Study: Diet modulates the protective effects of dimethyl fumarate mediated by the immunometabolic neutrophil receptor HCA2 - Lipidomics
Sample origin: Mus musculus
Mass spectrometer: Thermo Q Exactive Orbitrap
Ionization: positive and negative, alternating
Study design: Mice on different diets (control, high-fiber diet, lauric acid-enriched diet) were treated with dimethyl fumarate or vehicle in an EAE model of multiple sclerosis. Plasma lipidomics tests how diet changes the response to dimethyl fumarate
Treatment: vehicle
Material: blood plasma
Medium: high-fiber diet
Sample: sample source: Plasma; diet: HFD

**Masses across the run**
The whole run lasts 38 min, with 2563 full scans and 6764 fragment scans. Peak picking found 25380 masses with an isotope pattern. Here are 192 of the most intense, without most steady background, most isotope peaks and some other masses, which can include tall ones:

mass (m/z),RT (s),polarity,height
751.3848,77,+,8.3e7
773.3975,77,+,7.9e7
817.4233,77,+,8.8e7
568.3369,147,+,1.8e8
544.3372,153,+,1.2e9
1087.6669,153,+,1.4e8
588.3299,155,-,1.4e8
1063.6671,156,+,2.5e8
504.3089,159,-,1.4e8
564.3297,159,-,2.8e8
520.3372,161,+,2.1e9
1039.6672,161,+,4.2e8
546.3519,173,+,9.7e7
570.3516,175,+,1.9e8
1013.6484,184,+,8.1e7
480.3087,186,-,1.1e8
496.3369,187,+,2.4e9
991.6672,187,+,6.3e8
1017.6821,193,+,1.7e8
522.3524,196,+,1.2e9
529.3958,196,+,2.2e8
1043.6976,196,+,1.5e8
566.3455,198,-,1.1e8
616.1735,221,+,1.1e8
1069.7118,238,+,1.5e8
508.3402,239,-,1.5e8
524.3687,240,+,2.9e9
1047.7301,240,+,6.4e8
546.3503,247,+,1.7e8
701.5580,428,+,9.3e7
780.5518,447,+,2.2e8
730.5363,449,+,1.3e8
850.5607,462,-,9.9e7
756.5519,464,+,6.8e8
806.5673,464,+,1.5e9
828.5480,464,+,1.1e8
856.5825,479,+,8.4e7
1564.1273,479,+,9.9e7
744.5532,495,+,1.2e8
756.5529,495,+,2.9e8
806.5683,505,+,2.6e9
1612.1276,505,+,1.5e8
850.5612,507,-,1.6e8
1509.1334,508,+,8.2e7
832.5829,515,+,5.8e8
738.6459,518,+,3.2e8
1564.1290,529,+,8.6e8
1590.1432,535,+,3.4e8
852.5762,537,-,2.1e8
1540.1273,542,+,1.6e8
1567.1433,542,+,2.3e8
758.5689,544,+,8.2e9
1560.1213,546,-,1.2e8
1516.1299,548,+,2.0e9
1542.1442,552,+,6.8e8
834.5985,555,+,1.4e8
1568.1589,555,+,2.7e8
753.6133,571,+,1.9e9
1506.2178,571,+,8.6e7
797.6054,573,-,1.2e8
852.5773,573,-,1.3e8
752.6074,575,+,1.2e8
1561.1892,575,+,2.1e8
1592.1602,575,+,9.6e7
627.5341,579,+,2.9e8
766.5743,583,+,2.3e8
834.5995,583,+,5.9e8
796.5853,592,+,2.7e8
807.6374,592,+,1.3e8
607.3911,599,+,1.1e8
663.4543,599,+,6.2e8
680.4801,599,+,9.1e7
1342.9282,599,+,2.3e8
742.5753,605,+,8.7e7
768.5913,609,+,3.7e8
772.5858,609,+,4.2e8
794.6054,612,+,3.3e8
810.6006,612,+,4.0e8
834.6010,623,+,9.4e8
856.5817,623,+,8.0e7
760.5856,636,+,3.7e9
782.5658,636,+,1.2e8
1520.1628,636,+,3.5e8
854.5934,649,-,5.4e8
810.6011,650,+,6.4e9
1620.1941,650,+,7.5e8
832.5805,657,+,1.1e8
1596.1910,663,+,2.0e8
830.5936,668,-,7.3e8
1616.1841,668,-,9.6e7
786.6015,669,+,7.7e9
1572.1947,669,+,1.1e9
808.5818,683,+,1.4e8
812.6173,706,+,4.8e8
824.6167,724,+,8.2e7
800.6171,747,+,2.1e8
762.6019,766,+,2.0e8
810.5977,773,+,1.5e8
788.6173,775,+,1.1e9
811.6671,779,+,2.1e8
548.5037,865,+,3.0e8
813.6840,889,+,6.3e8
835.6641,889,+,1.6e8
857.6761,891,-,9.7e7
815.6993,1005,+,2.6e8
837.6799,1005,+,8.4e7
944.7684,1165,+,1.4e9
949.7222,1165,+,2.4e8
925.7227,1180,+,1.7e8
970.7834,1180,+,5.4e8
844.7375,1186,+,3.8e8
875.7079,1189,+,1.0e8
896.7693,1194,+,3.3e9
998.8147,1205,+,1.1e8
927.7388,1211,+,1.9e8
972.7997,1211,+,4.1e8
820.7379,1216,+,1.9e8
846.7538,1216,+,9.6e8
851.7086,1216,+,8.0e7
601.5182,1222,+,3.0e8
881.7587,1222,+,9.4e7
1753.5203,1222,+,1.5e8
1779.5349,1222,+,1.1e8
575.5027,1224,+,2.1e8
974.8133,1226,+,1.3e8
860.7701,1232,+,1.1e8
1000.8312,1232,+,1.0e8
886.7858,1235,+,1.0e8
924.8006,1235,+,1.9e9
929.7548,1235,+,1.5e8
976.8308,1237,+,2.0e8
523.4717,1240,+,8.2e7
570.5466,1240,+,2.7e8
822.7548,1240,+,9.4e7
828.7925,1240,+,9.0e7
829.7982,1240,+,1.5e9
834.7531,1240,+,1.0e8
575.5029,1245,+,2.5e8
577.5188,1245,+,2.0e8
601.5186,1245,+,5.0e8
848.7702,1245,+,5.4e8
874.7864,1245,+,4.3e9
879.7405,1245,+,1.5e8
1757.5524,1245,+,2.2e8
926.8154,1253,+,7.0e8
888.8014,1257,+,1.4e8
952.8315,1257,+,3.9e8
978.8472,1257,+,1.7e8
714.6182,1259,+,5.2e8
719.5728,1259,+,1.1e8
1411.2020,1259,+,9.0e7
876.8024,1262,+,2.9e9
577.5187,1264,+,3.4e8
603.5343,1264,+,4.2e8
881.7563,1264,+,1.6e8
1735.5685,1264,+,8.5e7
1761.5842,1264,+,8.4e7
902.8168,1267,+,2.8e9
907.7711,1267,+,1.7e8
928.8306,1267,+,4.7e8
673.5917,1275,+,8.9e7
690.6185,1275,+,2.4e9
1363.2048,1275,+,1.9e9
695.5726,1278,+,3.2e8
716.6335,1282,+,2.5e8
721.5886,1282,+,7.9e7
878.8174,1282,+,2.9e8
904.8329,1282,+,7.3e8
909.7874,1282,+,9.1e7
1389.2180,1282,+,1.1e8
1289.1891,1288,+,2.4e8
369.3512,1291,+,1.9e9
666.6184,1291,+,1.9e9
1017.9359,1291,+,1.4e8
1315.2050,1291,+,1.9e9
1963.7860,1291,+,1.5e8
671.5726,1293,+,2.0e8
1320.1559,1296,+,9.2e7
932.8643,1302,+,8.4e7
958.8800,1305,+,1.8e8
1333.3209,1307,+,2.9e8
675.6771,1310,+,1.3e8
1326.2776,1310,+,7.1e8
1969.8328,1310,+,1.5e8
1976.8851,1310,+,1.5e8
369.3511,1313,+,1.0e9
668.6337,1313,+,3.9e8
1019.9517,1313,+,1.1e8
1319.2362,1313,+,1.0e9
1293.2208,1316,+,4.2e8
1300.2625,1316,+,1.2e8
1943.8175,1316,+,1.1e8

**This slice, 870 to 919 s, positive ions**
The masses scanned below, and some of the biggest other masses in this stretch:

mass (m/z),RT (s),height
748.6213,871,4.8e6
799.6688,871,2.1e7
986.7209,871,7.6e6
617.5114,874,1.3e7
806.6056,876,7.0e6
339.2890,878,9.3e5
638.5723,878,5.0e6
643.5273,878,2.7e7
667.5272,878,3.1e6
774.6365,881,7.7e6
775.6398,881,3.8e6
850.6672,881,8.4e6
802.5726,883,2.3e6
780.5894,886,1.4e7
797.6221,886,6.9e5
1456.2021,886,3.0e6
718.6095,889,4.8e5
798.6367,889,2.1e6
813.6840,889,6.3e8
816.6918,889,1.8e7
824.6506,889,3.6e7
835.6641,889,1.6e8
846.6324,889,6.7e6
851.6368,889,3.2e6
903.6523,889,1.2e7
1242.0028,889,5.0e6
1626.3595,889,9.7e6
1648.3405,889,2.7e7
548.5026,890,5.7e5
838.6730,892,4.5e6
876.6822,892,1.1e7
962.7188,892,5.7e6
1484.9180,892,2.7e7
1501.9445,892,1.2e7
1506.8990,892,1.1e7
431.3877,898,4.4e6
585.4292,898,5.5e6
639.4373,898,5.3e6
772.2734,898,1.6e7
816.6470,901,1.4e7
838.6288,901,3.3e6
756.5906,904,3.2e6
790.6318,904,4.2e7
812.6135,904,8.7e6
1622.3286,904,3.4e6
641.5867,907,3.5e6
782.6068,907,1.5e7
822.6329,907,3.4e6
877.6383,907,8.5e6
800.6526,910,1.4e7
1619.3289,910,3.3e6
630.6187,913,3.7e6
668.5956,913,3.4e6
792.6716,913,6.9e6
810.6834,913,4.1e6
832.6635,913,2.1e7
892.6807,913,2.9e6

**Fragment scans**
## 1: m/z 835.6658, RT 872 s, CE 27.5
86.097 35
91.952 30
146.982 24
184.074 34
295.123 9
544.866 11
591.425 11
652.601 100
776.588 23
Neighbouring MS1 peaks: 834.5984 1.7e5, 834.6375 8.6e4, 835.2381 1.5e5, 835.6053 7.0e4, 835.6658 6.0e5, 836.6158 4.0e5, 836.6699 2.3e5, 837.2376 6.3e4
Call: Likely formula C47H93N2O6P ([M+Na]+, ion C47H93N2NaO6P+). Confidence 0.96.
Peak formulas, by exact mass:
  86.097 C5H12N+
  146.982 C2H5NaO4P+
  591.425 C32H61N2NaO4P+

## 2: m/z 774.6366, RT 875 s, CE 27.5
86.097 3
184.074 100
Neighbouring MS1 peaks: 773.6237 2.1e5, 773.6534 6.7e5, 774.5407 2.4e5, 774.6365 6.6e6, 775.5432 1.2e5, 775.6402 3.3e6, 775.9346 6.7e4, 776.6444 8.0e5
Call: Lipid PC O-36:1 (C44H88NO7P, [M+H]+); chains and positions are not fixed. Confidence 0.99.
Peak formulas, by exact mass:
  184.074 C5H15NO4P+

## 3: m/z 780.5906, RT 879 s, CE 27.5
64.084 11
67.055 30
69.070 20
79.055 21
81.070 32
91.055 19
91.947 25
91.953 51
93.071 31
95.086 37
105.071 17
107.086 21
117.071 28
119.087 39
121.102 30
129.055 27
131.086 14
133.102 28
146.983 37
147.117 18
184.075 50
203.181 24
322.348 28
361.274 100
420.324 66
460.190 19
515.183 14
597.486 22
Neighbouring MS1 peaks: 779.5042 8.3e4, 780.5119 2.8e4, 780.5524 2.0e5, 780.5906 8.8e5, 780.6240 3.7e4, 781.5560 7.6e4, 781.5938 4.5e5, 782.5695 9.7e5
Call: Ion formula C45H83NO7P+; adduct and structure open. Confidence 0.99.
Peak formulas, by exact mass:
  67.055 C5H7+
  69.070 C5H9+
  79.055 C6H7+
  81.070 C6H9+
  91.055 C7H7+
  93.071 C7H9+
  95.086 C7H11+
  105.071 C8H9+
  107.086 C8H11+
  117.071 C9H9+
  119.087 C9H11+
  121.102 C9H13+
  129.055 C6H9O3+
  131.086 C10H11+
  133.102 C10H13+
  147.117 C11H15+
  184.075 C5H15NO4P+
  203.181 C15H23+
  322.348 C22H44N+
  361.274 C23H37O3+

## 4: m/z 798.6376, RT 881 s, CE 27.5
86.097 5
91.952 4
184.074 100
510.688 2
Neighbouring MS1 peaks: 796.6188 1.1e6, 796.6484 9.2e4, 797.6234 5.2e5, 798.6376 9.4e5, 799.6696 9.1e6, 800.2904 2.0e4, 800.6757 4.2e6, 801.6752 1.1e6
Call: Lipid: PC O-38:3 (C46H88NO7P, [M+H]+).
Peak formulas, by exact mass:
  86.097 C5H12N+
  184.074 C5H15NO4P+

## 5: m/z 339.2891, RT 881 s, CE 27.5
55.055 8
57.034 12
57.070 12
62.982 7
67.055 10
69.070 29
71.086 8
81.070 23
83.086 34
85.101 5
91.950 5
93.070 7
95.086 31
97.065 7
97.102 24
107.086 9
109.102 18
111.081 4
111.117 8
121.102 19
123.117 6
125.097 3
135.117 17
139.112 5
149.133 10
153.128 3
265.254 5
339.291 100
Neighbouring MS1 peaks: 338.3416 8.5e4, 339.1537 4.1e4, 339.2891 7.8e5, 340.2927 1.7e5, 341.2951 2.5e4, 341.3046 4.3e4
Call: Ion formula C21H39O3+; adduct and structure open. Possibly formed in the source. Confidence 1.00.
Peak formulas, by exact mass:
  55.055 C4H7+
  57.034 C3H5O+
  57.070 C4H9+
  67.055 C5H7+
  69.070 C5H9+
  71.086 C5H11+
  81.070 C6H9+
  83.086 C6H11+
  85.101 C6H13+
  93.070 C7H9+
  95.086 C7H11+
  97.065 C6H9O+
  97.102 C7H13+
  107.086 C8H11+
  109.102 C8H13+
  111.081 C7H11O+
  111.117 C8H15+
  121.102 C9H13+
  123.117 C9H15+
  125.097 C8H13O+
  135.117 C10H15+
  139.112 C9H15O+
  149.133 C11H17+
  153.128 C10H17O+
  265.254 C18H33O+ (loss of C3H6O2)
  339.291 C21H39O3+ precursor

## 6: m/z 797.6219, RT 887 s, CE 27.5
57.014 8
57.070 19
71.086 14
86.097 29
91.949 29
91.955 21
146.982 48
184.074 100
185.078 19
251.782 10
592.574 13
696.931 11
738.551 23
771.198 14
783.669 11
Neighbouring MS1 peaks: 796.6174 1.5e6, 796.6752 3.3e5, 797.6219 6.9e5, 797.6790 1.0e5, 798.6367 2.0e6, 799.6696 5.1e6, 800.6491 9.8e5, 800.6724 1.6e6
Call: Ion formula C45H86N2O7P+; adduct and structure open. This ion alone may not settle the call. Confidence 0.90.
Peak formulas, by exact mass:
  57.070 C4H9+
  71.086 C5H11+
  86.097 C5H12N+
  184.074 C5H15NO4P+
  738.551 C42H77NO7P+ (loss of C3H9N)

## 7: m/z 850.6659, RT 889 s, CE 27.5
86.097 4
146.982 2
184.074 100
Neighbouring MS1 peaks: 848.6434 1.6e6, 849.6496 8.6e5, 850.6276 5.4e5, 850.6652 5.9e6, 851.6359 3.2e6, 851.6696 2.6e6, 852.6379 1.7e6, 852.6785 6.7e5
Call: Probably PC O-42:5, C50H92NO7P, as [M+H]+. Confidence 0.89.
Peak formulas, by exact mass:
  86.097 C5H12N+
  184.074 C5H15NO4P+

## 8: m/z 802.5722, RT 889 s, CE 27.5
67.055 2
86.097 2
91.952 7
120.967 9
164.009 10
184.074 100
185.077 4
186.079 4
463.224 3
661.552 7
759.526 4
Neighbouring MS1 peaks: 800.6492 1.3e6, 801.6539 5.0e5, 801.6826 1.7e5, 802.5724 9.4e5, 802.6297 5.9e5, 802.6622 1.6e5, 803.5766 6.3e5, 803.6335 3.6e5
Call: Ion formula probably C45H82NNaO7P+. This ion alone may not settle the call. Confidence 0.82.
Peak formulas, by exact mass:
  164.009 C2H8NNaO4P+
  661.552 C43H74NaO3+
  759.526 C43H77NaO7P+ (loss of C2H5N)

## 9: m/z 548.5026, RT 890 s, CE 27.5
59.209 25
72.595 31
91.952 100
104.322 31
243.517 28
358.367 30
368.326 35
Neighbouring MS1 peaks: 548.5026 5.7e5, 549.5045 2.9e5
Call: Ion formula C35H66NO3+; adduct and structure open. This scan alone may not settle the call. Much of the strong signal is not assigned to this ion.

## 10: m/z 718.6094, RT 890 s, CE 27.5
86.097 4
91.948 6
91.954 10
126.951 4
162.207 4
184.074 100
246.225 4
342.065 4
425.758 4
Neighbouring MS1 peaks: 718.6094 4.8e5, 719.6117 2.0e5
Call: Ion formula probably C41H85NO6P+. This scan alone may not settle the call. Confidence 0.69.
Peak formulas, by exact mass:
  184.074 C5H15NO4P+

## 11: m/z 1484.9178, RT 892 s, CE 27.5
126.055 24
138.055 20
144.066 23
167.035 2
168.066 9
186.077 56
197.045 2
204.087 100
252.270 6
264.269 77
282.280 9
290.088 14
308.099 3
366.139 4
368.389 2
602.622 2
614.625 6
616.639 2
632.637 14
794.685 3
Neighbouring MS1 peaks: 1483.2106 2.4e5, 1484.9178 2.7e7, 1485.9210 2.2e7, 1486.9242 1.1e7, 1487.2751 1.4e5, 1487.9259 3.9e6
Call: [M+H]+ of C73H133N3O27; a weak lead is CCCCCCCCCCCCCC=CC(O)C(COC1OC(CO)C(OC2OC(CO)C(OC3OC(CO)C(O)C(O)C3NC(C)=O)C(OC3(C(=O)O)CC(O)C(NC(=O)CO)C(C(O)C(O)CO)O3)C2O)C(O)C1O)NC(=O)CCCCCCCCCCCCCCCCCCCCCCC or something close to it. Confidence 0.56. Class: Sphingolipids.
Peak formulas, by exact mass:
  126.055 C6H8NO2+
  138.055 C7H8NO2+
  144.066 C6H10NO3+
  168.066 C8H10NO3+
  186.077 C8H12NO4+
  204.087 C8H14NO5+
  252.270 C17H34N+
  264.269 C18H34N+
  282.280 C18H36NO+
  290.088 C11H16NO8+

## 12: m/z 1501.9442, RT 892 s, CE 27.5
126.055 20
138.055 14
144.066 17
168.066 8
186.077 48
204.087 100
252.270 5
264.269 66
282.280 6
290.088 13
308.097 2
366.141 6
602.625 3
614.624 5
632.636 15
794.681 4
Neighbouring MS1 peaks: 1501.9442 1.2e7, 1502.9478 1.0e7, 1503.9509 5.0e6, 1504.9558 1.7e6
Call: Appears at about the same time as scan 11, and together they fit one molecule, C73H133N3O27, as [M+H]+ there and [M+NH4]+ here. So this ion is probably C73H137N4O27+.
Peak formulas, by exact mass:
  126.055 C6H8NO2+
  138.055 C7H8NO2+
  144.066 C6H10NO3+
  168.066 C8H10NO3+
  186.077 C8H12NO4+
  204.087 C8H14NO5+
  252.270 C17H34N+
  264.269 C18H34N+
  282.280 C18H36NO+
  290.088 C11H16NO8+
  366.141 C14H24NO10+

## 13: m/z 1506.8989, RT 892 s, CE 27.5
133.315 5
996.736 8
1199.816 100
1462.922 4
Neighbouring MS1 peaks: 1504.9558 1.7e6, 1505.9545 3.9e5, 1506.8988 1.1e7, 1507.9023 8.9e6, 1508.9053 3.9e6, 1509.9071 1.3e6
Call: Appears at about the same time as scan 11, and together they fit one molecule, C73H133N3O27, as [M+H]+ there and [M+Na]+ here. [M+Na]+ of C73H133N3O27; a weak lead is CCCCCCCCCCCCCC=CC(O)C(COC1OC(CO)C(OC2OC(CO)C(OC3OC(CO)C(O)C(O)C3NC(C)=O)C(OC3(C(=O)O)CC(O)C(NC(=O)CO)C(C(O)C(O)CO)O3)C2O)C(O)C1O)NC(=O)CCCCCCCCCCCCCCCCCCCCCCC or something close to it. Confidence 0.51.
Possible structures for C73H133N3O27 [M+Na]+ (probability):
  0.21 CCCCCCCCCCCCCC=CC(O)C(COC1OC(CO)C(OC2OC(CO)C(OC3OC(CO)C(O)C(O)C3NC(C)=O)C(OC3(C(=O)O)CC(O)C(NC(=O)CO)C(C(O)C(O)CO)O3)C2O)C(O)C1O)NC(=O)CCCCCCCCCCCCCCCCCCCCCCC
  0.79 other
Peak formulas, by exact mass:
  1462.922 C72H133N3NaO25+ (loss of CO2)

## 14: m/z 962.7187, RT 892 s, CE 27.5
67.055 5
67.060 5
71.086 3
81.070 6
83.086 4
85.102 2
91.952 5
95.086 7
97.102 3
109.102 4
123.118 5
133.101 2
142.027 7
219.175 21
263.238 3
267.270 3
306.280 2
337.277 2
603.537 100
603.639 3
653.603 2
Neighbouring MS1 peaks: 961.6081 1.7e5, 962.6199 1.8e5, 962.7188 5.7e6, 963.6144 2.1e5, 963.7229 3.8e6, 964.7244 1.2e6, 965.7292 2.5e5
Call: Low-mass fragments fit 95.086 C7H11+, 81.070 C6H9+.

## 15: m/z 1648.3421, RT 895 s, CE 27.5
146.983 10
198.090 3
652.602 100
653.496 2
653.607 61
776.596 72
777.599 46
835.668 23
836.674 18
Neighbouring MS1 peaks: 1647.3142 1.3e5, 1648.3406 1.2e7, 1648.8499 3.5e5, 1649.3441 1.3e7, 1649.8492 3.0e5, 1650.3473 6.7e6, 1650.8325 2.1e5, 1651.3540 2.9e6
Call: This mass peaks at the same time as that of scan 1, and the two masses fit one molecule, C47H93N2O6P, as [M+Na]+ there and [2M+Na]+ here. The ion is then C94H186N4NaO12P2+.

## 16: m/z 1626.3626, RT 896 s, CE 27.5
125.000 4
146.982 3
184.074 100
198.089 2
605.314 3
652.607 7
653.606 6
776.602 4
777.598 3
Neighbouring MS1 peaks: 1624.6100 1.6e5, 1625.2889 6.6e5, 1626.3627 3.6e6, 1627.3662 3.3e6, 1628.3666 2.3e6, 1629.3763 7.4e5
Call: Lipid SM 42:2;O2 (C47H93N2O6P, [2M+H]+); chains and positions are not fixed. This ion alone may not settle the call. Confidence 0.92.
Peak formulas, by exact mass:
  184.074 C5H15NO4P+

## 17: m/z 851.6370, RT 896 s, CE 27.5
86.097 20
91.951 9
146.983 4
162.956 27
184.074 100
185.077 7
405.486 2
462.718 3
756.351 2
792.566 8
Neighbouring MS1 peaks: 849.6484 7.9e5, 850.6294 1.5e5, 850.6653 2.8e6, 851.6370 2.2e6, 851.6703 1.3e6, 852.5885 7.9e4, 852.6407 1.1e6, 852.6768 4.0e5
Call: Appears at about the same time as scan 16, and together they fit one molecule, C47H93N2O6P, as [2M+H]+ there and [M+K]+ here. Probably SM 42:2;O2, C47H93N2O6P, as [M+K]+. This ion alone may not settle the call. Confidence 0.88.
Peak formulas, by exact mass:
  86.097 C5H12N+
  162.956 C2H5KO4P+
  792.566 C44H84KNO6P+ (loss of C3H9N)

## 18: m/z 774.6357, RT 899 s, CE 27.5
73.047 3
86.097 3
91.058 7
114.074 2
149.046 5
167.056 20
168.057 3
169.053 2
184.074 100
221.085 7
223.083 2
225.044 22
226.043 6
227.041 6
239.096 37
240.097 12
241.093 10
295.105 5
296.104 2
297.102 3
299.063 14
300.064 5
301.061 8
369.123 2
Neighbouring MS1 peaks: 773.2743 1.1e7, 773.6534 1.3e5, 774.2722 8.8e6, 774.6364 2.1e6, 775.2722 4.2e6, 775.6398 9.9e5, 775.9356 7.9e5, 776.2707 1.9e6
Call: Lipid PC O-36:1 (C44H88NO7P, [M+H]+); chains and positions are not fixed. The spectrum may be mixed.

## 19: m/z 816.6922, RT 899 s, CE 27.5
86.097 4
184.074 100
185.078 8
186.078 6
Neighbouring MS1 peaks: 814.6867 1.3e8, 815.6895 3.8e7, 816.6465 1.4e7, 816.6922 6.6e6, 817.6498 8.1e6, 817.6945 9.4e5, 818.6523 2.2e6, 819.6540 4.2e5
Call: Ion formula probably C46H95N3O6P+. This ion alone may not settle the call. Confidence 0.79. The spectrum may be mixed.
Peak formulas, by exact mass:
  86.097 C5H12N+
  184.074 C5H15NO4P+

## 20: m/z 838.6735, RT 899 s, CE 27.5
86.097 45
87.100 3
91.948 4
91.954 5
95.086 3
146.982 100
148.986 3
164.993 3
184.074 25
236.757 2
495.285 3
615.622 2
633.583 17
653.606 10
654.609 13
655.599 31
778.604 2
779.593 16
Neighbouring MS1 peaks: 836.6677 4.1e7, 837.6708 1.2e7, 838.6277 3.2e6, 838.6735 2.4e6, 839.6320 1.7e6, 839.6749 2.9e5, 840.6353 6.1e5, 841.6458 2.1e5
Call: Ion formula probably C46H94N3NaO6P+. This ion alone may not settle the call. Confidence 0.72. The spectrum may be mixed.
Peak formulas, by exact mass:
  86.097 C5H12N+
  146.982 C2H5NaO4P+

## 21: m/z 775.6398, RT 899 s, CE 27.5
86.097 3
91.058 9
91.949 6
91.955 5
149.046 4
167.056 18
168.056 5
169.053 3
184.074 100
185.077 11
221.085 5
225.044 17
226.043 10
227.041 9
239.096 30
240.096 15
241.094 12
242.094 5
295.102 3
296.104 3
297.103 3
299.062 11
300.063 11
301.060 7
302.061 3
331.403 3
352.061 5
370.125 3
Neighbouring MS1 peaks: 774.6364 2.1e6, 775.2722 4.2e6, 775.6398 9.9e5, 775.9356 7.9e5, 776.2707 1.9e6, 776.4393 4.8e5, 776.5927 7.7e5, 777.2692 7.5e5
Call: Ion formula C44H89NO7P+; adduct and structure open. What was isolated is the M+1 isotope of that ion. The spectrum may be mixed.

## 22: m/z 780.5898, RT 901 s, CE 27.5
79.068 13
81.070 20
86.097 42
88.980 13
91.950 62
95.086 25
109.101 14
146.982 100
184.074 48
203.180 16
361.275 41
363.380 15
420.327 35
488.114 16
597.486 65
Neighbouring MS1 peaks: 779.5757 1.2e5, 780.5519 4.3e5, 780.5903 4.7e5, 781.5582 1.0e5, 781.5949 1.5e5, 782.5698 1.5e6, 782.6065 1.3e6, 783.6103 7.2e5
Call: Low-mass fragments fit 95.086 C7H11+, 86.097 C5H12N+, 81.070 C6H9+.

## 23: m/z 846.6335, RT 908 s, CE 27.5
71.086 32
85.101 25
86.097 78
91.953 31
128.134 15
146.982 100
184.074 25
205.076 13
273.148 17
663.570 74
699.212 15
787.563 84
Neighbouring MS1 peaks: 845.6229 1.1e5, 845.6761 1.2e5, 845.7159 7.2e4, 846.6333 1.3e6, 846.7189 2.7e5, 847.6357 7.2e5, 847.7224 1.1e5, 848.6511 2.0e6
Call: Likely formula C48H90NO7P ([M+Na]+, ion C48H90NNaO7P+). This scan alone may not settle the call. Confidence 0.84.
Peak formulas, by exact mass:
  71.086 C5H11+
  85.101 C6H13+
  86.097 C5H12N+
  146.982 C2H5NaO4P+
  787.563 C45H81NaO7P+ (loss of C3H9N)

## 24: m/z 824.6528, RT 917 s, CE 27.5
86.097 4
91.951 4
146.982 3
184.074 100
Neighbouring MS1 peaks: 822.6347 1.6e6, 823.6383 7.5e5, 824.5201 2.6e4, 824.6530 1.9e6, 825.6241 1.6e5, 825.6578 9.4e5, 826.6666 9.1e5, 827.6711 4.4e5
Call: Comes out with scan 23, and together they fit one molecule, C48H90NO7P, as [M+Na]+ there and [M+H]+ here. Lipid PC O-40:4 (C48H90NO7P, [M+H]+); chains and positions are not fixed. Confidence 0.93.
Peak formulas, by exact mass:
  184.074 C5H15NO4P+

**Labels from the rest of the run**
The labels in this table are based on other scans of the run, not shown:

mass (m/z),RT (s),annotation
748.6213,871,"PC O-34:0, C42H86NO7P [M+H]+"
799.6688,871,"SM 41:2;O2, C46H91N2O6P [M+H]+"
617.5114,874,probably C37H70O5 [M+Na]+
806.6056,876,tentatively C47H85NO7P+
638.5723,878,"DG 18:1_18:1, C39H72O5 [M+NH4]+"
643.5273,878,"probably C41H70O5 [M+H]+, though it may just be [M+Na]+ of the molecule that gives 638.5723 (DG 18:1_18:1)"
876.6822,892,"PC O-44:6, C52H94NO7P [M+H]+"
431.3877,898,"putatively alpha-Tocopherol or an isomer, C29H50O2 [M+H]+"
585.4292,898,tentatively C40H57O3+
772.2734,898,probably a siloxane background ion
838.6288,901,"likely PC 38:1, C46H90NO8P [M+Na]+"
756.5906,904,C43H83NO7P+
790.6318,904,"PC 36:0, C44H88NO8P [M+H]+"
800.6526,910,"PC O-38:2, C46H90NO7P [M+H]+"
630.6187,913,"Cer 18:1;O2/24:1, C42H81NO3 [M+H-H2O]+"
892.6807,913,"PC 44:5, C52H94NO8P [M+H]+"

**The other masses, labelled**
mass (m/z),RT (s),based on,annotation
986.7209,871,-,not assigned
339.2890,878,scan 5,C21H39O3+
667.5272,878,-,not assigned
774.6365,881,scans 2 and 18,"PC O-36:1, C44H88NO7P [M+H]+"
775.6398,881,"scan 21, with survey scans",probably an isotope peak of 774.6365
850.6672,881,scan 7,"likely PC O-42:5, C50H92NO7P [M+H]+"
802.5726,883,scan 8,tentatively C45H82NNaO7P+
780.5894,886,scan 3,C45H83NO7P+
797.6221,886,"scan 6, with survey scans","probably an isotope peak of 796.6180, and not the ion that its scan alone suggests"
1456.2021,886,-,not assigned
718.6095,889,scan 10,tentatively C41H85NO6P+
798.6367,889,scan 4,"PC O-38:3, C46H88NO7P [M+H]+"
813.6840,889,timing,probably [M+H]+ of the molecule that gives 851.6368 (likely SM 42:2;O2)
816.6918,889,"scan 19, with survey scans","probably an isotope peak of 813.6840, and not the ion that its scan alone suggests"
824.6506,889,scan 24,"PC O-40:4, C48H90NO7P [M+H]+"
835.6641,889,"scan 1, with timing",probably [M+Na]+ of the molecule that gives 851.6368 (likely SM 42:2;O2)
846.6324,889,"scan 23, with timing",probably [M+Na]+ of the molecule that gives 824.6506 (PC O-40:4)
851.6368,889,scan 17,"likely SM 42:2;O2, C47H93N2O6P [M+K]+"
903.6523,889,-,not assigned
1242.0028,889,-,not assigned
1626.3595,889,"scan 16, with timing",probably [2M+H]+ of the molecule that gives 851.6368 (likely SM 42:2;O2)
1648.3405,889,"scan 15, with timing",probably [2M+Na]+ of the molecule that gives 851.6368 (likely SM 42:2;O2)
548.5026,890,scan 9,probably C35H66NO3+ (the spectrum may be mixed)
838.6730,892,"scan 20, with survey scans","probably an isotope peak of 835.6641, and not the ion that its scan alone suggests"
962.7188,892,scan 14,not assigned
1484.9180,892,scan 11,"tentatively CCCCCCCCCCCCCC=CC(O)C(COC1OC(CO)C(OC2OC(CO)C(OC3OC(CO)C(O)C(O)C3NC(C)=O)C(OC3(C(=O)O)CC(O)C(NC(=O)CO)C(C(O)C(O)CO)O3)C2O)C(O)C1O)NC(=O)CCCCCCCCCCCCCCCCCCCCCCC or an isomer, C73H133N3O27 [M+H]+"
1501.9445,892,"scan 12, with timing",probably [M+NH4]+ of the molecule that gives 1484.9180 (C73H133N3O27)
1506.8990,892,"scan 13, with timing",probably [M+Na]+ of the molecule that gives 1484.9180 (C73H133N3O27)
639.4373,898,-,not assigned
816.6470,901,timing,probably [M+H]+ of the molecule that gives 838.6288 (likely PC 38:1)
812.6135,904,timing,probably [M+Na]+ of the molecule that gives 790.6318 (PC 36:0)
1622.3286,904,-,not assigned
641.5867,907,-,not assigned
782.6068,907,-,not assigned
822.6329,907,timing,probably [M+Na]+ of the molecule that gives 800.6526 (PC O-38:2)
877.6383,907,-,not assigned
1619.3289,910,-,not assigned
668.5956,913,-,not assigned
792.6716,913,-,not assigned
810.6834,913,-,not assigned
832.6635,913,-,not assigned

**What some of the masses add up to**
- At 889 s, 2 masses probably come from one molecule, PC O-40:4 (C48H90NO7P): 824.6506 [M+H]+ and 846.6324 [M+Na]+.
- At 889 s, 5 masses probably come from one molecule, likely SM 42:2;O2 (C47H93N2O6P): 851.6368 [M+K]+, 813.6840 [M+H]+, 835.6641 [M+Na]+, 1626.3595 [2M+H]+ and 1648.3405 [2M+Na]+.
- At 892 s, 3 masses probably come from one molecule, tentatively CCCCCCCCCCCCCC=CC(O)C(COC1OC(CO)C(OC2OC(CO)C(OC3OC(CO)C(O)C(O)C3NC(C)=O)C(OC3(C(=O)O)CC(O)C(NC(=O)CO)C(C(O)C(O)CO)O3)C2O)C(O)C1O)NC(=O)CCCCCCCCCCCCCCCCCCCCCCC or an isomer (C73H133N3O27): 1484.9180 [M+H]+, 1506.8990 [M+Na]+ and 1501.9445 [M+NH4]+.
- At 901 s, 2 masses probably come from one molecule, likely PC 38:1 (C46H90NO8P): 838.6288 [M+Na]+ and 816.6470 [M+H]+.
- At 904 s, 2 masses probably come from one molecule, PC 36:0 (C44H88NO8P): 790.6318 [M+H]+ and 812.6135 [M+Na]+.
- At 910 s, 2 masses probably come from one molecule, PC O-38:2 (C46H90NO7P): 800.6526 [M+H]+ and 822.6329 [M+Na]+.